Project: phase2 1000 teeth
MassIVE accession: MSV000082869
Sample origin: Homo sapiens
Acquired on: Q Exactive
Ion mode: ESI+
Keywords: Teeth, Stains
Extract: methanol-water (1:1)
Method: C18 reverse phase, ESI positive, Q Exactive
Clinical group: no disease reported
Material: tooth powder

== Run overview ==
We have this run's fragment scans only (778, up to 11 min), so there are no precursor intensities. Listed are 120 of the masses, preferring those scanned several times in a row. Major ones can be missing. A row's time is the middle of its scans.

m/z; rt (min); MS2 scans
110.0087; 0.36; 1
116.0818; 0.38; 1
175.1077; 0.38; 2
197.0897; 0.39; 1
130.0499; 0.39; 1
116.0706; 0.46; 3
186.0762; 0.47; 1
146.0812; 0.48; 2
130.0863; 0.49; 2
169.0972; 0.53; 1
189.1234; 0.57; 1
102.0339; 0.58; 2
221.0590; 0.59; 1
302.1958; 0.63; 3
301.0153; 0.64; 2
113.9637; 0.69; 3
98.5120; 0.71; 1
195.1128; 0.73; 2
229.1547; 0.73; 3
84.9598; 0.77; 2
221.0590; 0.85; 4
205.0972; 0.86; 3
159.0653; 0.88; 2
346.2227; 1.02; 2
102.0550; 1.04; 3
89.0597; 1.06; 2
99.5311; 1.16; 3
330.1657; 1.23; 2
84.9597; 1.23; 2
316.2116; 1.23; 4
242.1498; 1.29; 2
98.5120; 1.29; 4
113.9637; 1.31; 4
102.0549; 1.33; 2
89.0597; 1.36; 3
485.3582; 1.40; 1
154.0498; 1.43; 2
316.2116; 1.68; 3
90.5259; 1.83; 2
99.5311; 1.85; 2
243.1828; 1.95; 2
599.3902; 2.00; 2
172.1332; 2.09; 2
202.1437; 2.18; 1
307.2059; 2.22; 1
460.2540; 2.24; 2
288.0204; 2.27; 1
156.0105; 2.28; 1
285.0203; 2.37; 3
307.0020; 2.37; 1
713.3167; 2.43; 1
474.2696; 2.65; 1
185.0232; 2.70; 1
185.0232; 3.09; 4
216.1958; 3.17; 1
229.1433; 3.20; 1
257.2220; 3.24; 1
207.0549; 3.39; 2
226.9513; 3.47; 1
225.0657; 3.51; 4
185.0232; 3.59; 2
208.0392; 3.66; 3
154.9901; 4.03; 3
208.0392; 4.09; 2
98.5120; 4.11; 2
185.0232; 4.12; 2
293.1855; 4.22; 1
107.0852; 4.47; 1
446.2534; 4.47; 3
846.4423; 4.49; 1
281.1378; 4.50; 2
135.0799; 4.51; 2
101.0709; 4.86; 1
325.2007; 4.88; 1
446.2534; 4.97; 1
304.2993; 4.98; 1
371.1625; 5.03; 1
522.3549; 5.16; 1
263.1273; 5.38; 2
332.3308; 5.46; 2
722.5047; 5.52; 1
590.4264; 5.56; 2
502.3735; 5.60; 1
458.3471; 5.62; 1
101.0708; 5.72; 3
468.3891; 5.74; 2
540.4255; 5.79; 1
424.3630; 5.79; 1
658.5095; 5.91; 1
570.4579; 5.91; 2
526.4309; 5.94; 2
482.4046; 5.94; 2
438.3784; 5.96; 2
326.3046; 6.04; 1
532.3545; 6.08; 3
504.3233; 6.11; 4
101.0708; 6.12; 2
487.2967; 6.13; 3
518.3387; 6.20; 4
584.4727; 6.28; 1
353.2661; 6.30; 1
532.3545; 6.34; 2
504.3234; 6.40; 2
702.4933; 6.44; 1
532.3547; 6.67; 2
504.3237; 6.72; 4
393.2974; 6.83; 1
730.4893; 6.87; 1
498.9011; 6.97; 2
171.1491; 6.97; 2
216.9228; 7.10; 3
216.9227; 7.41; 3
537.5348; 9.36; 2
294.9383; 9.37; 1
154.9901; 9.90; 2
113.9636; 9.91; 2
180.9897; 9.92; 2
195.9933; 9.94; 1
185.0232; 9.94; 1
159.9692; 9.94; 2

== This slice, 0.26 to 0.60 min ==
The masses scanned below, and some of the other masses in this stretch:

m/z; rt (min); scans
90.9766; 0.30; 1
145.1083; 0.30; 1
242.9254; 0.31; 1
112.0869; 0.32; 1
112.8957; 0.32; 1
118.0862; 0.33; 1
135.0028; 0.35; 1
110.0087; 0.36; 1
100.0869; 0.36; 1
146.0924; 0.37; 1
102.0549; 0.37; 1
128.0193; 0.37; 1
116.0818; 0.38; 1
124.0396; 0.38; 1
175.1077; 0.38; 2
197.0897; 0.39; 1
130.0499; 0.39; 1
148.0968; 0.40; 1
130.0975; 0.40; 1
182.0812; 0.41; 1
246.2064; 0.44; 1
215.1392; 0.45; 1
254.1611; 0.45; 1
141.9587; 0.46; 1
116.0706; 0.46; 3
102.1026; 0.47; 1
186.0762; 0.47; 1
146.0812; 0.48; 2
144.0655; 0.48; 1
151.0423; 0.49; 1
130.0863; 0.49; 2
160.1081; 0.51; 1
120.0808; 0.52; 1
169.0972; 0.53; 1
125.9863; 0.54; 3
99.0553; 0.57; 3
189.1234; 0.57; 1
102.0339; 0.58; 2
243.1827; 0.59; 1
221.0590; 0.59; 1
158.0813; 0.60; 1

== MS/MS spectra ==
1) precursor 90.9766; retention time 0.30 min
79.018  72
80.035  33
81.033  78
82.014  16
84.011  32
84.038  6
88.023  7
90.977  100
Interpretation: No formula scored well. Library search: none.

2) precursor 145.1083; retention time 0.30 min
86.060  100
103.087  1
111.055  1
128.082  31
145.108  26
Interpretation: Likely 4-guanidinobutanamide, NC(=O)CCCN=C(N)N (C5H12N4O, [M+H]+). Confidence 0.86.
Peak formulas, by exact mass:
m/z 145.108 C5H13N4O+ (precursor)
m/z 128.082 C5H10N3O+ (NH3 lost)
m/z 86.060 C4H8NO+ from *CCCC(N)=O
Ranked candidates for C5H12N4O [M+H]+:
4-guanidinobutanamide, NC(=O)CCCN=C(N)N (86%)
4-(hydrazinylmethylideneamino)butanamide, NN=CNCCCC(N)=O (4%)
not listed (10%)

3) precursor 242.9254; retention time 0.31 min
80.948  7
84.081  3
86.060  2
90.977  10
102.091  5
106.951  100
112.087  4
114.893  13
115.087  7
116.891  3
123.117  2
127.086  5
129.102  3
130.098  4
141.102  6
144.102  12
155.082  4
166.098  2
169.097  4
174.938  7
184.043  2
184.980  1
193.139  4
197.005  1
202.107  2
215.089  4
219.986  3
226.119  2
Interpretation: Likely salt cluster ion: C3HO4F3Na2K+. Confidence 0.93.

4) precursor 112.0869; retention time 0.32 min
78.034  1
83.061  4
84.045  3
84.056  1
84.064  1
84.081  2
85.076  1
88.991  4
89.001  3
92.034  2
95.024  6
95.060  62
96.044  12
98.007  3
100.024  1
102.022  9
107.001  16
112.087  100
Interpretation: Likely Histamine, NCCc1c[nH]cn1 (C5H9N3, [M+H]+). Confidence 0.80.
Peak formulas, by exact mass:
m/z 112.087 C5H10N3+ (precursor)
m/z 95.060 C5H7N2+ (NH3 lost)
m/z 83.061 C4H7N2+ (CH3N lost)
Ranked candidates for C5H9N3 [M+H]+:
Histamine, NCCc1c[nH]cn1 (80%)
not listed (20%)

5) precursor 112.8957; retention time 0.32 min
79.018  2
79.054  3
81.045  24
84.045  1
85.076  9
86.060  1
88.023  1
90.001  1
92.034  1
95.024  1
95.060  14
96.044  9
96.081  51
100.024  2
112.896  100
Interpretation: No formula scored well. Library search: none.

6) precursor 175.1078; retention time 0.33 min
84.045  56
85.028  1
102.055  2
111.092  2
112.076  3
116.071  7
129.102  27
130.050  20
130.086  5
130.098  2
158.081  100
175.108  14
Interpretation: Likely Theanine, CCNC(=O)CCC(N)C(=O)O (C7H14N2O3, [M+H]+). Confidence 0.88.
Peak formulas, by exact mass:
m/z 175.108 C7H15N2O3+ (precursor)
m/z 158.081 C7H12NO3+ (NH3 lost)
m/z 130.086 C6H12NO2+ (CH3NO lost)
m/z 130.050 C5H8NO3+ (C2H7N lost)
m/z 129.102 C6H13N2O+ (CH2O2 lost)
m/z 116.071 C5H10NO2+ (C2H5NO lost)
m/z 84.045 C4H6NO+ (C3H9NO2 lost)
Ranked candidates for C7H14N2O3 [M+H]+:
Theanine, CCNC(=O)CCC(N)C(=O)O (88%)
not listed (12%)

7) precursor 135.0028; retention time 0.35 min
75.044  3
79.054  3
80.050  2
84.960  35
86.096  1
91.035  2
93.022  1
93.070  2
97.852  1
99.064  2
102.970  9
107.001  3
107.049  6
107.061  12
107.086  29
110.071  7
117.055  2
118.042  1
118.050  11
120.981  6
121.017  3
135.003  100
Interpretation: No formula scored well. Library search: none.

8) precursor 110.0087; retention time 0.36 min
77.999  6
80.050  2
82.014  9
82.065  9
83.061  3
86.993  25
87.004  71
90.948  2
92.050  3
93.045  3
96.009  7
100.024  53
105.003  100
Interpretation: Likely magnesium adduct ion: MgC3H4NO2+. Confidence 0.83.

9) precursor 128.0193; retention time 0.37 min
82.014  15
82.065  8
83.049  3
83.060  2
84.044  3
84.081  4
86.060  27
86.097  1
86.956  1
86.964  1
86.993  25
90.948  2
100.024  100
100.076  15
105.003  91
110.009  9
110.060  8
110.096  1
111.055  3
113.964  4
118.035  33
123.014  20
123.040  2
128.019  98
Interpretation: Likely magnesium adduct ion: MgC3H6NO3+. Confidence 0.80.

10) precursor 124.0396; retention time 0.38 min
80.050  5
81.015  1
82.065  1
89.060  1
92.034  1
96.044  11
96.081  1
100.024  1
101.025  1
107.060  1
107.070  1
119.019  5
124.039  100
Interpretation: Tentatively nicotinic acid, O=C(O)c1cccnc1 (C6H5NO2, [M+H]+). Confidence 0.64. Likely class: Pyridines and derivatives.
Peak formulas, by exact mass:
m/z 124.039 C6H6NO2+ (precursor)
m/z 96.044 C5H6NO+ (CO lost)
m/z 80.050 C5H6N+ (CO2 lost)
Ranked candidates for C6H5NO2 [M+H]+:
nicotinic acid, O=C(O)c1cccnc1 (64%)
Isonicotinic acid, O=C(O)c1ccncc1 (5%)
not listed (31%)

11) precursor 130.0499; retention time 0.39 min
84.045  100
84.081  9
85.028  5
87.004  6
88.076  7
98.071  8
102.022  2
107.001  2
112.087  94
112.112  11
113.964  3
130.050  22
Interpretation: The ion is C5H8NO3+.

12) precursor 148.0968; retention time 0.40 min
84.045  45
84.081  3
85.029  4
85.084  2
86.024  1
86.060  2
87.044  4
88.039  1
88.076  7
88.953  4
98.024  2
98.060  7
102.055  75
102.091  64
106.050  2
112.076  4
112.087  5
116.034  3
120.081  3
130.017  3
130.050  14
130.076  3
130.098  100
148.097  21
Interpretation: The ion is C6H14NO3+. Confidence 1.00.
Peak formulas, by exact mass:
m/z 148.097 C6H14NO3+ (precursor)
m/z 112.076 C6H10NO+ (2 H2O lost)
m/z 102.091 C5H12NO+ (CH2O2 lost)
m/z 102.055 C4H8NO2+ (C2H6O lost)
m/z 98.060 C5H8NO+
m/z 88.076 C4H10NO+ (C2H4O2 lost)
m/z 84.045 C4H6NO+

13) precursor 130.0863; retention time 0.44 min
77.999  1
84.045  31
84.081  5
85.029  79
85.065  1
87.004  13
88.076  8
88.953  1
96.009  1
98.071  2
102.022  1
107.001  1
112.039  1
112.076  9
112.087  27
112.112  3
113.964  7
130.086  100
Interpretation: C6H12NO2+; most likely C6H11NO2 as [M+H]+. No structure assigned. Confidence 0.90.
Peak formulas, by exact mass:
m/z 130.086 C6H12NO2+ (precursor)
m/z 112.076 C6H10NO+ (H2O lost)
m/z 88.076 C4H10NO+ (C2H2O lost)
m/z 85.029 C4H5O2+ (C2H7N lost)
m/z 84.081 C5H10N+ (CH2O2 lost)
m/z 84.045 C4H6NO+ (C2H6O lost)
Ranked candidates for C6H11NO2 [M+H]+:
N-ethyl-3-oxobutanamide, CCNC(=O)CC(C)=O (5%)
N,N-Dimethylacetoacetamide, CC(=O)CC(=O)N(C)C (5%)
not listed (90%)

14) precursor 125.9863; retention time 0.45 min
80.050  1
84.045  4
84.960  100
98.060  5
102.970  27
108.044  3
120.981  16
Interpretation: Likely calcium adduct ion: CaC3H4NO2+. Confidence 0.65.

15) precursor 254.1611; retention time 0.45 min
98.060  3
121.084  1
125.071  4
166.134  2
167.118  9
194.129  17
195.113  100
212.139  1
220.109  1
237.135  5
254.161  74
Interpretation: Tentatively Verpacamide A, NC(N)=NCCCC1NC(=O)C2CCCN2C1=O or a related isomer (C11H19N5O2, [M+H]+). Confidence 0.60. Likely class: Carboxylic acids and derivatives.
Peak formulas, by exact mass:
m/z 254.161 C11H20N5O2+ (precursor)
m/z 237.135 C11H17N4O2+ (NH3 lost)
m/z 195.113 C10H15N2O2+ (CH5N3 lost)
m/z 194.129 C10H16N3O+ (CH4N2O lost)
m/z 167.118 C9H15N2O+ (C2H5N3O lost)

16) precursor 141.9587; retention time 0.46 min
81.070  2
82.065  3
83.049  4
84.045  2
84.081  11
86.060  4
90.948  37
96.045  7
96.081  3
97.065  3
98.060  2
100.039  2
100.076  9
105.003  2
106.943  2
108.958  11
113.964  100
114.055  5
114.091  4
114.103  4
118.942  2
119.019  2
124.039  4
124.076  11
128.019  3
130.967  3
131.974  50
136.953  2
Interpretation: Likely iron adduct ion: FeC3H4NO2+. Confidence 0.97.

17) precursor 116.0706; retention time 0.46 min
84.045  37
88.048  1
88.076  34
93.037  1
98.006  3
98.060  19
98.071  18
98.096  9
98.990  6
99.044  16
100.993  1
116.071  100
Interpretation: C5H10NO2+; most likely C5H9NO2 as [M+H]+. No structure assigned. Confidence 0.80.
Peak formulas, by exact mass:
m/z 116.071 C5H10NO2+ (precursor)
m/z 99.044 C5H7O2+ (NH3 lost)
m/z 98.060 C5H8NO+ (H2O lost)
m/z 88.076 C4H10NO+ (CO lost)
m/z 84.045 C4H6NO+ (CH4O lost)

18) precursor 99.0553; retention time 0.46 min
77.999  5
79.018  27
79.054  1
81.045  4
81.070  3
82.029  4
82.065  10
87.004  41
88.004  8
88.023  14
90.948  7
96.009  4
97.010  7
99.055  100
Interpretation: The ion is C4H7N2O+. This scan alone may not settle the call.

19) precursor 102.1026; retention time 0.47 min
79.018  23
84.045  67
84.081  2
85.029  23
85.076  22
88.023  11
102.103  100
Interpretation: C4H12N3+; most likely C4H11N3 as [M+H]+. No structure assigned.

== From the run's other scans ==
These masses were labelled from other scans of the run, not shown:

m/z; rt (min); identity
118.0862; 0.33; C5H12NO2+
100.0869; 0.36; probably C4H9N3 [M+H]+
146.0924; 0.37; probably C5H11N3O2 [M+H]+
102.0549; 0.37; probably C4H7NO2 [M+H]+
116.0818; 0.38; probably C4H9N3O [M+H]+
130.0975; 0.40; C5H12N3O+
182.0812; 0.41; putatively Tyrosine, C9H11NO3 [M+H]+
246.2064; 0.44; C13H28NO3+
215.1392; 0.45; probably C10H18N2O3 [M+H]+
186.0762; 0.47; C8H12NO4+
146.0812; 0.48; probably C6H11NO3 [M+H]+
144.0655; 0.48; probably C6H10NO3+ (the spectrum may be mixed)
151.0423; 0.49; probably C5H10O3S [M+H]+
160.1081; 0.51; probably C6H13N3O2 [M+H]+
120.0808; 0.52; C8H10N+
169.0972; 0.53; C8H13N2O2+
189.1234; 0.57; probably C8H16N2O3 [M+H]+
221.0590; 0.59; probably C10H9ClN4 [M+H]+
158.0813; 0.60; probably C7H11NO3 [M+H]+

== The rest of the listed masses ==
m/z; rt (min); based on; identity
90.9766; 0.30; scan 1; no label
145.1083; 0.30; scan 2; likely 4-guanidinobutanamide, C5H12N4O [M+H]+
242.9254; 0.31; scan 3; probably a salt cluster ion
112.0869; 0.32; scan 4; likely Histamine, C5H9N3 [M+H]+
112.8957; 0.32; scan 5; no label
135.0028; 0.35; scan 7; no label
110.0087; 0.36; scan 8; probably a magnesium adduct ion
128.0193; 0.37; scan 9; probably a magnesium adduct ion
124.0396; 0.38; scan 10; tentatively nicotinic acid, C6H5NO2 [M+H]+
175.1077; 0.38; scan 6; likely Theanine, C7H14N2O3 [M+H]+
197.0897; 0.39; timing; probably [M+Na]+ of the molecule that gives 175.1077 (likely Theanine)
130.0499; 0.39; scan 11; probably C5H8NO3+
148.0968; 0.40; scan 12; C6H14NO3+
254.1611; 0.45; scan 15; tentatively Verpacamide A or an isomer, C11H19N5O2 [M+H]+
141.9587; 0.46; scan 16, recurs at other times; probably an iron adduct ion (perhaps background, or a peak's tail)
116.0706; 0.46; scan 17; probably C5H9NO2 [M+H]+
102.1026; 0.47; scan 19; probably C4H11N3 [M+H]+
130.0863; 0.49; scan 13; probably C6H11NO2 [M+H]+
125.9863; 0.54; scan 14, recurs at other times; probably a calcium adduct ion (perhaps background, or a peak's tail)
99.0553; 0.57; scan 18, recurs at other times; probably C4H7N2O+ (perhaps background, or a peak's tail)
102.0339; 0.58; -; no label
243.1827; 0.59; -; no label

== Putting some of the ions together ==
- At 0.38 min, 2 masses probably come from one molecule, likely Theanine (C7H14N2O3): 175.1077 [M+H]+ and 197.0897 [M+Na]+.